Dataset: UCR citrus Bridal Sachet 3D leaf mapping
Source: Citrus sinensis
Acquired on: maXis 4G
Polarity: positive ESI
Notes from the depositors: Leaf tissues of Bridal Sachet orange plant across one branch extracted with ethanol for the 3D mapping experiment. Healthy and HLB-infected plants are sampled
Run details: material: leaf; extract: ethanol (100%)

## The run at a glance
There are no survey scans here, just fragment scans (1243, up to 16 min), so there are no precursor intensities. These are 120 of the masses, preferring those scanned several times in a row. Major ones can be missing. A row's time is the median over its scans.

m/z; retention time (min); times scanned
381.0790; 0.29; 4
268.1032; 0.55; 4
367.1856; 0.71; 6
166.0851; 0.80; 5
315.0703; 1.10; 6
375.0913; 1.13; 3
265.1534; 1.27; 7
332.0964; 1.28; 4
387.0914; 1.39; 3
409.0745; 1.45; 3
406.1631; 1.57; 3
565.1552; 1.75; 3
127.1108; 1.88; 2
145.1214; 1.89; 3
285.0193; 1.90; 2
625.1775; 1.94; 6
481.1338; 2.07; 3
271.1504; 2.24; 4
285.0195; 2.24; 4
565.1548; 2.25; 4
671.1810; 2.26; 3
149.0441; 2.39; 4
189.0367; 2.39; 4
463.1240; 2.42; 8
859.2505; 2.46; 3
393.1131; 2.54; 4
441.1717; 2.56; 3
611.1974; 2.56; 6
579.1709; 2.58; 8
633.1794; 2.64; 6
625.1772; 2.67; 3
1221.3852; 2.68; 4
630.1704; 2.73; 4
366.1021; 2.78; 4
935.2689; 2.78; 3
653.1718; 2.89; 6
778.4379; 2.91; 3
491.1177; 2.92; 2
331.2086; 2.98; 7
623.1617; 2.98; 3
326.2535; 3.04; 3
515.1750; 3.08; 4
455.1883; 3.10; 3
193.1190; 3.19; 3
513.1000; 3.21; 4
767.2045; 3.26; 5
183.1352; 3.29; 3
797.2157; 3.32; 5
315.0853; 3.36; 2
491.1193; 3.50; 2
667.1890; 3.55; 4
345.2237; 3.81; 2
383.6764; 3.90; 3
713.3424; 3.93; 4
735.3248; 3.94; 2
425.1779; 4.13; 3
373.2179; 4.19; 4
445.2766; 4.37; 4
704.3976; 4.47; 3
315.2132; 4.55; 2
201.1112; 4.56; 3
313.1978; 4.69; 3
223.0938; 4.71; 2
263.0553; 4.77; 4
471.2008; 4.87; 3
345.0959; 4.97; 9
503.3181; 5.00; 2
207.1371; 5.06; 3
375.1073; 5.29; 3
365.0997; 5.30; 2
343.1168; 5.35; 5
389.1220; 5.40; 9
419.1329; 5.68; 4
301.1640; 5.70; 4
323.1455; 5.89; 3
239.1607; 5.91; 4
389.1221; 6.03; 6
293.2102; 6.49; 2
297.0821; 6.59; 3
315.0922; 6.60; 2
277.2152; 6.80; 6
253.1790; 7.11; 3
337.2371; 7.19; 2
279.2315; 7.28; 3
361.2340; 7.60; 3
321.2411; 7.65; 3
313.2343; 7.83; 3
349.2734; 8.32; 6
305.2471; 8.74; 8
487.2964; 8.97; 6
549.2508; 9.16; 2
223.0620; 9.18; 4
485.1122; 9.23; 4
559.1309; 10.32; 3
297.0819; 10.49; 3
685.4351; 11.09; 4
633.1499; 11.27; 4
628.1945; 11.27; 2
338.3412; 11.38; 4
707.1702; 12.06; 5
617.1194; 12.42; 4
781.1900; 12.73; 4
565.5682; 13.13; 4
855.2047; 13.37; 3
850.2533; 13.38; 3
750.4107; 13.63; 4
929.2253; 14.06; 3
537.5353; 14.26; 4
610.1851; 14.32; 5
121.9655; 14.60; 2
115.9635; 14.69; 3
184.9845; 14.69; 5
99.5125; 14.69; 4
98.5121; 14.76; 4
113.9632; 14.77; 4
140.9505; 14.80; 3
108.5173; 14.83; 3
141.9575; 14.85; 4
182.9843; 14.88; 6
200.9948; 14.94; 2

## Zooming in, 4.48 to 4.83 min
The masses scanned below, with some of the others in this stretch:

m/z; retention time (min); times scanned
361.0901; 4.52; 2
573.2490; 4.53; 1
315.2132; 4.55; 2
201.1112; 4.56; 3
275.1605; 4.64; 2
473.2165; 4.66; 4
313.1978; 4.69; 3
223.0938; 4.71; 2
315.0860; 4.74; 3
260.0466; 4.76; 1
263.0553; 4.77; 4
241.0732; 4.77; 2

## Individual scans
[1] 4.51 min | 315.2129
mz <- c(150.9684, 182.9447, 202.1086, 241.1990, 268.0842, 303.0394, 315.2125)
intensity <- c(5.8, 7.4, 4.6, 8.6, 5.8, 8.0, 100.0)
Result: Ion formula C15H32NaO5+; adduct and structure open. This ion alone may not settle the call.

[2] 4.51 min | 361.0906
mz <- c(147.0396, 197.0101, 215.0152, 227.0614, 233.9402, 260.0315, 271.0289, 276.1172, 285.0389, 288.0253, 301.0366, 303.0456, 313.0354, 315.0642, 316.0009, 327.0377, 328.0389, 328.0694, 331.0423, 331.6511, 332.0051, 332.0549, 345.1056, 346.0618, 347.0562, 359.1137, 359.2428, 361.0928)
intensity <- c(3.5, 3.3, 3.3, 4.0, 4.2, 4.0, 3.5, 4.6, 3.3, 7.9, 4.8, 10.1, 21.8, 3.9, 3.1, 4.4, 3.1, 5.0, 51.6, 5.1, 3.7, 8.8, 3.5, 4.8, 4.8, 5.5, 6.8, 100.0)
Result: Ion C18H17O8+, likely [M+H]+ of C18H16O8; structure open. Confidence 0.86. Likely class: Flavonoids.
Candidates for C18H16O8 [M+H]+, with the chance of each:
- Sideritoflavone, COc1c(OC)c(O)c2c(=O)cc(-c3ccc(O)c(O)c3)oc2c1OC 12%
- COc1c(O)c(OC)c2c(=O)cc(-c3ccc(O)c(O)c3)oc2c1OC 5%
- COc1c(O)cc(-c2cc(=O)c3c(OC)c(OC)c(O)cc3o2)cc1O 4%
- something else 79%
Peaks:
- 285.0389 C15H9O6+ (loss of C3H8O2)
- 313.0354 C16H9O7+
- 331.0423 C16H11O8+ (loss of C2H6)
- 361.0928 C18H17O8+ (precursor)

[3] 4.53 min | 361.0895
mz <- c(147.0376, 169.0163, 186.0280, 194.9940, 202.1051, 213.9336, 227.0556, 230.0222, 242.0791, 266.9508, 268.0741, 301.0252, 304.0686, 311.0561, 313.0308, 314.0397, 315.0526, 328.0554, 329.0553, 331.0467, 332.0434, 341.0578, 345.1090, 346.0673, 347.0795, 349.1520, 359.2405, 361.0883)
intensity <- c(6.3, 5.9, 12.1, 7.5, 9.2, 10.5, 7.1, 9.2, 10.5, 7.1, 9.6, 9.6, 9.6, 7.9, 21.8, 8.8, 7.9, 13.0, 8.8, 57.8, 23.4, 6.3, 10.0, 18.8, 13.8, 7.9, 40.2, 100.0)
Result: Ion C18H17O8+, likely [M+H]+ of C18H16O8; structure open.

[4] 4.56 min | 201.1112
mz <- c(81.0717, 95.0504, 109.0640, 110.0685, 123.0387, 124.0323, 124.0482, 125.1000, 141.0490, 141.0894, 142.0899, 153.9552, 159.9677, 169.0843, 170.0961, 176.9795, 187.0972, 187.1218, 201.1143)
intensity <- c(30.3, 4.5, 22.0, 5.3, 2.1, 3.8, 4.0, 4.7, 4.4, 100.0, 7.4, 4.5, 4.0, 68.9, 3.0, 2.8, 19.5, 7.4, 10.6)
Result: Ion C10H17O4+, likely [M+H]+ of C10H16O4; structure open. A better scan would help confirm this. Confidence 0.84.
Candidates for C10H16O4 [M+H]+, with the chance of each:
- dimethyl cyclohexane-1,1-dicarboxylate, COC(=O)C1(C(=O)OC)CCCCC1 6%
- dimethyl cyclohexanedicarboxylate, COC(=O)C1CCC(C(=O)OC)CC1 6%
- something else 88%
Peaks:
- 109.0640 C7H9O+ (loss of C3H8O3)
- 141.0894 C8H13O2+ (loss of C2H4O2)
- 169.0843 C9H13O3+ (loss of CH4O)
- 187.0972 C9H15O4+ (loss of CH2)

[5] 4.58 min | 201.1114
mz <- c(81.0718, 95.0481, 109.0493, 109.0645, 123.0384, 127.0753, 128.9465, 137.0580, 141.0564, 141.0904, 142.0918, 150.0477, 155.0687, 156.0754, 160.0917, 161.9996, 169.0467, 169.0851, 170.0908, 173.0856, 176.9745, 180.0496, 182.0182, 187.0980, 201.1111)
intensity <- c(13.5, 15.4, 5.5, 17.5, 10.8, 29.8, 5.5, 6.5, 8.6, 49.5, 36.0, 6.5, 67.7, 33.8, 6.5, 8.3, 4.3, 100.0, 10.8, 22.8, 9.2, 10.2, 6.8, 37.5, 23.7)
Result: Ion C10H17O4+, likely [M+H]+ of C10H16O4; structure open. A better scan would help confirm this. Confidence 0.92.
Candidates for C10H16O4 [M+H]+, with the chance of each:
- dimethyl cyclohexanedicarboxylate, COC(=O)C1CCC(C(=O)OC)CC1 19%
- dimethyl cyclohexane-1,1-dicarboxylate, COC(=O)C1(C(=O)OC)CCCCC1 7%
- dimethyl (1R,2R)-cyclohexane-1,2-dicarboxylate, COC(=O)C1CCCCC1C(=O)OC 3%
- dimethyl 3-methylcyclopentane-1,1-dicarboxylate, COC(=O)C1(C(=O)OC)CCC(C)C1 3%
- something else 68%
Peaks:
- 95.0481 C6H7O+
- 109.0493 C3H9O4+ (loss of C7H8)
- 109.0645 C7H9O+ (loss of C3H8O3)
- 127.0753 C7H11O2+ (loss of C3H6O2)
- 137.0580 C8H9O2+
- 141.0904 C8H13O2+ (loss of C2H4O2)
- 155.0687 C8H11O3+ (loss of C2H6O)
- 169.0851 C9H13O3+ (loss of CH4O)
- 201.1111 C10H17O4+ (precursor)

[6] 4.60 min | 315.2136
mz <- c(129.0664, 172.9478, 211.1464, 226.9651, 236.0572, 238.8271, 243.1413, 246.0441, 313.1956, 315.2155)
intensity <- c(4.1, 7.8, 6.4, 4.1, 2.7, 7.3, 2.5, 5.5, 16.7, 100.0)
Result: Ion formula C15H32NaO5+; adduct and structure open. This ion alone may not settle the call.

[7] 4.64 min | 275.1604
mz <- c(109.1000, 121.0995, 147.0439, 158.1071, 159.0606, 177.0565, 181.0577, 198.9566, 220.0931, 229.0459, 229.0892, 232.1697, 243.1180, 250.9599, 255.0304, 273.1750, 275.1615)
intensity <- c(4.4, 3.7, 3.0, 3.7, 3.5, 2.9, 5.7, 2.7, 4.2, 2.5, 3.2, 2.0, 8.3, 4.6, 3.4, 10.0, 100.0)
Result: Ion formula C15H24NaO3+; adduct and structure open. This ion alone may not settle the call.

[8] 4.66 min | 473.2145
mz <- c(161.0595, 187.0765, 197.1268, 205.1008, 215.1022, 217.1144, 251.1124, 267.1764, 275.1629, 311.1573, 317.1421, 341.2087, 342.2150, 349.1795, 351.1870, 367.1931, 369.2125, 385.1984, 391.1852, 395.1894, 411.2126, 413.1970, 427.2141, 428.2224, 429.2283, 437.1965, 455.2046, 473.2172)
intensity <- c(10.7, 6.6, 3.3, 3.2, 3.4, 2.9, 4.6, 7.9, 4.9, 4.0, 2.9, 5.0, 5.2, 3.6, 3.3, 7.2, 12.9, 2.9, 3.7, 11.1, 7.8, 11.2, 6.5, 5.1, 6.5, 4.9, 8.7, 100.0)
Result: Best ion formula, uncertain: C26H33O8+. Confidence 0.57.
Candidates for C26H32O8 [M+H]+, with the chance of each:
- CC1(C)OC2CC(=O)OCC23C1CC(O)C1(C)C3CCC2(C)C(c3ccoc3)OC(=O)C3OC321 8%
- berkeleyacetal A, COC(=O)C12C(=O)C(C)OC3OC(=O)C(C)(CC4C(C)=C5CC(=O)OC(C)(C)C5=CCC41C)C32 7%
- 22-epoxyberkeleydione, COC(=O)C12C(=O)C(C)(O)C(=O)C(C)(CC3C(C)=C4CC(=O)OC(C)(C)C4=CCC31C)C21CO1 4%
- something else 81%
Peaks:
- 161.0595 C10H9O2+
- 187.0765 C12H11O2+
- 205.1008 C16H13+
- 251.1124 C10H19O7+
- 275.1629 C17H23O3+
- 341.2087 C22H29O3+
- 349.1795 C23H25O3+
- 385.1984 C23H29O5+ (loss of C3H4O3)
- 391.1852 C25H27O4+
- 411.2126 C25H31O5+ (loss of CH2O3)
- 413.1970 C24H29O6+ (loss of C2H4O2)
- 427.2141 C25H31O6+ (loss of CH2O2)
- 429.2283 C25H33O6+ (loss of CO2)
- 437.1965 C26H29O6+ (loss of 2 H2O)
- 455.2046 C26H31O7+ (loss of H2O)
- 473.2172 C26H33O8+ (precursor)

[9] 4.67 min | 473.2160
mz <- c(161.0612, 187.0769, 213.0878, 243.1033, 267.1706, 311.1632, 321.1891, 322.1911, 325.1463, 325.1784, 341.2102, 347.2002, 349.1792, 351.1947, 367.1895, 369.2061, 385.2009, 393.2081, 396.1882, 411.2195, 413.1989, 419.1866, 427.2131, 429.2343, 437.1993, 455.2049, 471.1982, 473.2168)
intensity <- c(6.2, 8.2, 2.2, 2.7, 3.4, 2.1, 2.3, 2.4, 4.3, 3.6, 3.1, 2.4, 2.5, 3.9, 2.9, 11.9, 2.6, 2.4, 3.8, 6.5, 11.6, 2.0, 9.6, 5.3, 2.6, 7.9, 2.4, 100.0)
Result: Best ion formula, uncertain: C26H33O8+. Confidence 0.82.
Candidates for C26H32O8 [M+H]+, with the chance of each:
- CC1(C)OC2CC(=O)OCC23C1CC(O)C1(C)C3CCC2(C)C(c3ccoc3)OC(=O)C3OC321 14%
- Isoobacunoic acid, CC1(C)OC(CC(=O)O)C2(C)C1CC(=O)C1(C)C2CCC2(C)C(c3ccoc3)OC(=O)C3OC321 4%
- something else 82%
Peaks:
- 311.1632 C20H23O3+
- 325.1784 C21H25O3+
- 341.2102 C22H29O3+
- 347.2002 C24H27O2+
- 349.1792 C23H25O3+
- 351.1947 C23H27O3+
- 367.1895 C23H27O4+
- 369.2061 C23H29O4+
- 385.2009 C23H29O5+ (loss of C3H4O3)
- 393.2081 C25H29O4+ (loss of CH4O4)
- 419.1866 C26H27O5+ (loss of 3 H2O)
- 427.2131 C25H31O6+ (loss of CH2O2)
- 455.2049 C26H31O7+ (loss of H2O)
- 473.2168 C26H33O8+ (precursor)

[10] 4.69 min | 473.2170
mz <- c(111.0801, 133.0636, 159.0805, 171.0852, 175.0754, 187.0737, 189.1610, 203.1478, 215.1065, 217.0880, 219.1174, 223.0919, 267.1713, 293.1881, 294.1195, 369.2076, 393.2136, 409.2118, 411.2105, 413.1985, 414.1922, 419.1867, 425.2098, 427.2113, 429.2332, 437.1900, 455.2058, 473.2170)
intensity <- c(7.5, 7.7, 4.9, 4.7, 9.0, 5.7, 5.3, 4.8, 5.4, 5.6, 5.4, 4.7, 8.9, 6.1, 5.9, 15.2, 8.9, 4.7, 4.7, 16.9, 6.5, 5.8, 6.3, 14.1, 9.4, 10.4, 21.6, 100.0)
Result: Best ion formula, uncertain: C26H33O8+. Confidence 0.52.
Candidates for C26H32O8 [M+H]+, with the chance of each:
- CC1(C)OC2CC(=O)OCC23C1CC(O)C1(C)C3CCC2(C)C(c3ccoc3)OC(=O)C3OC321 15%
- Chrysogenolide H, COC(=O)C1(C)OC2OC(=O)C3C2C(C)(CC2C(C)=C4CC(=O)OC(C)(C)C4=CCC23C)C1=O 5%
- Isoobacunoic acid, CC1(C)OC(CC(=O)O)C2(C)C1CC(=O)C1(C)C2CCC2(C)C(c3ccoc3)OC(=O)C3OC321 5%
- something else 75%
Peaks:
- 111.0801 C7H11O+
- 133.0636 C9H9O+
- 159.0805 C11H11O+
- 175.0754 C11H11O2+
- 187.0737 C12H11O2+
- 215.1065 C14H15O2+
- 219.1174 C17H15+
- 267.1713 C19H23O+
- 293.1881 C21H25O+
- 369.2076 C23H29O4+
- 419.1867 C26H27O5+ (loss of 3 H2O)
- 427.2113 C25H31O6+ (loss of CH2O2)
- 437.1900 C26H29O6+ (loss of 2 H2O)
- 455.2058 C26H31O7+ (loss of H2O)

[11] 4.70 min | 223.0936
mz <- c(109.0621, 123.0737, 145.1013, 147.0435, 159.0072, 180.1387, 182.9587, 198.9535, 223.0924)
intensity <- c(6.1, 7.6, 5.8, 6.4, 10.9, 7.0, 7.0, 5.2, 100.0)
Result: Best ion formula, uncertain: C10H16NaO4+. This ion alone may not settle the call.

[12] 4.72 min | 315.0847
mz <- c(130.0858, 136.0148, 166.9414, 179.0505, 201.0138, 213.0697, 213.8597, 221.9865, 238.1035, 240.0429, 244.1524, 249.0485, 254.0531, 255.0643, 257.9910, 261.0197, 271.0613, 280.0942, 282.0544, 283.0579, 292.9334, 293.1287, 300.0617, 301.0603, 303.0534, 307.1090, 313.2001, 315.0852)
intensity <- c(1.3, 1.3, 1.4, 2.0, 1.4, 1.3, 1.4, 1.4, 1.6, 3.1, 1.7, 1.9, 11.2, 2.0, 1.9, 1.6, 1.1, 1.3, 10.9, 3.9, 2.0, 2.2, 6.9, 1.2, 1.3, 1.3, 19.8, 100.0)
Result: Ion C17H15O6+, likely [M+H]+ of C17H14O6; structure open.

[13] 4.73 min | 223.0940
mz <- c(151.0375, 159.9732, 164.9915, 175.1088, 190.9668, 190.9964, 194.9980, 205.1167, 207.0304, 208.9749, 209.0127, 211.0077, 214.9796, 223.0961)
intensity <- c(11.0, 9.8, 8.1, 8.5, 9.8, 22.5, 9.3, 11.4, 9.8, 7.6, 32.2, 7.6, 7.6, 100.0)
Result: Likely siloxane background ion. A better scan would help confirm this. Confidence 0.93.

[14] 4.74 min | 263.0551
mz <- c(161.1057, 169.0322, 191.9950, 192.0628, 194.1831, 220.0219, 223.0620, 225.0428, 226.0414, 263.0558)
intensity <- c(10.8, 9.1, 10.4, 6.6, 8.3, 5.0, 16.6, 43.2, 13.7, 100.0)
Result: Likely siloxane background ion. A better scan would help confirm this. Confidence 0.93.

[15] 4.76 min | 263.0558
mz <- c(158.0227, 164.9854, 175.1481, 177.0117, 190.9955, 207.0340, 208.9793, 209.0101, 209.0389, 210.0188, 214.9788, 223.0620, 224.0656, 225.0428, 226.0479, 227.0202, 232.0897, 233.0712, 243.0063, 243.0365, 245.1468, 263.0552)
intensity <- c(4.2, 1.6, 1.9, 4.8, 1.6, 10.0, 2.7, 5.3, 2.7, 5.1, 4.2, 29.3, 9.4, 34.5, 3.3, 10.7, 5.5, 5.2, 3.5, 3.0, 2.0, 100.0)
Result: Likely siloxane background ion. Confidence 0.95.

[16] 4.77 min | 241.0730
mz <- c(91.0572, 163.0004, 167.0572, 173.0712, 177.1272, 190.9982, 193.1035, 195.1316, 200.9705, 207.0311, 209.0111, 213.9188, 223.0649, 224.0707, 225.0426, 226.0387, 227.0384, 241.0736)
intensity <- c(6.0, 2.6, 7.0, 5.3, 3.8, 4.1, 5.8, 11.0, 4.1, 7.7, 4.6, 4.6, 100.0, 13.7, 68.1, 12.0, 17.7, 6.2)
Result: Likely siloxane background ion. A better scan would help confirm this. Confidence 0.93.

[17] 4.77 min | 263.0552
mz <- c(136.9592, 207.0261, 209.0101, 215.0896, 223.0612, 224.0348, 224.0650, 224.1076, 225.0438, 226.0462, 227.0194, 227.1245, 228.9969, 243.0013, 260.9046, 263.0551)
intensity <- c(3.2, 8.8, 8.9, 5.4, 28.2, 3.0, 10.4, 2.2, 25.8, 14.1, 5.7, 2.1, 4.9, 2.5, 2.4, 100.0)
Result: Likely siloxane background ion. Confidence 0.95.

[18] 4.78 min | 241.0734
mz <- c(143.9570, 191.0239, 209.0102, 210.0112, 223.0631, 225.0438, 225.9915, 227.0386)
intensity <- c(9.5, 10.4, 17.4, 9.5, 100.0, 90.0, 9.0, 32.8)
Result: Likely siloxane background ion. A better scan would help confirm this. Confidence 0.93.

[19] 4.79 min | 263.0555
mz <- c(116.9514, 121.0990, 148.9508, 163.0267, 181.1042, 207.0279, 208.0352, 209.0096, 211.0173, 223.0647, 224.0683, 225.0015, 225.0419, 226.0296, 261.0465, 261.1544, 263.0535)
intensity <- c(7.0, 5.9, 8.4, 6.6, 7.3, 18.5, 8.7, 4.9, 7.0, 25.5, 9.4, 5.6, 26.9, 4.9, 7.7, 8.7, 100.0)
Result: Likely siloxane background ion. A better scan would help confirm this. Confidence 0.93.

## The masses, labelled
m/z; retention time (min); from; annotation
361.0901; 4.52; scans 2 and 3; probably C18H16O8 [M+H]+
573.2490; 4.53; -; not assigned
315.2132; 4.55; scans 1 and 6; probably C15H32NaO5+
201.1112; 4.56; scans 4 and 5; probably C10H16O4 [M+H]+
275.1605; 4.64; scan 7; probably C15H24NaO3+
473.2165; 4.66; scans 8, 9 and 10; tentatively C26H33O8+
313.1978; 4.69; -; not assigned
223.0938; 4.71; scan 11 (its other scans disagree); tentatively C10H16NaO4+
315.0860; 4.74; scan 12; probably C17H14O6 [M+H]+
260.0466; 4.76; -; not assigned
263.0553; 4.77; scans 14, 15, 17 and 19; probably a siloxane background ion
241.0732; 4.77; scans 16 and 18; probably a siloxane background ion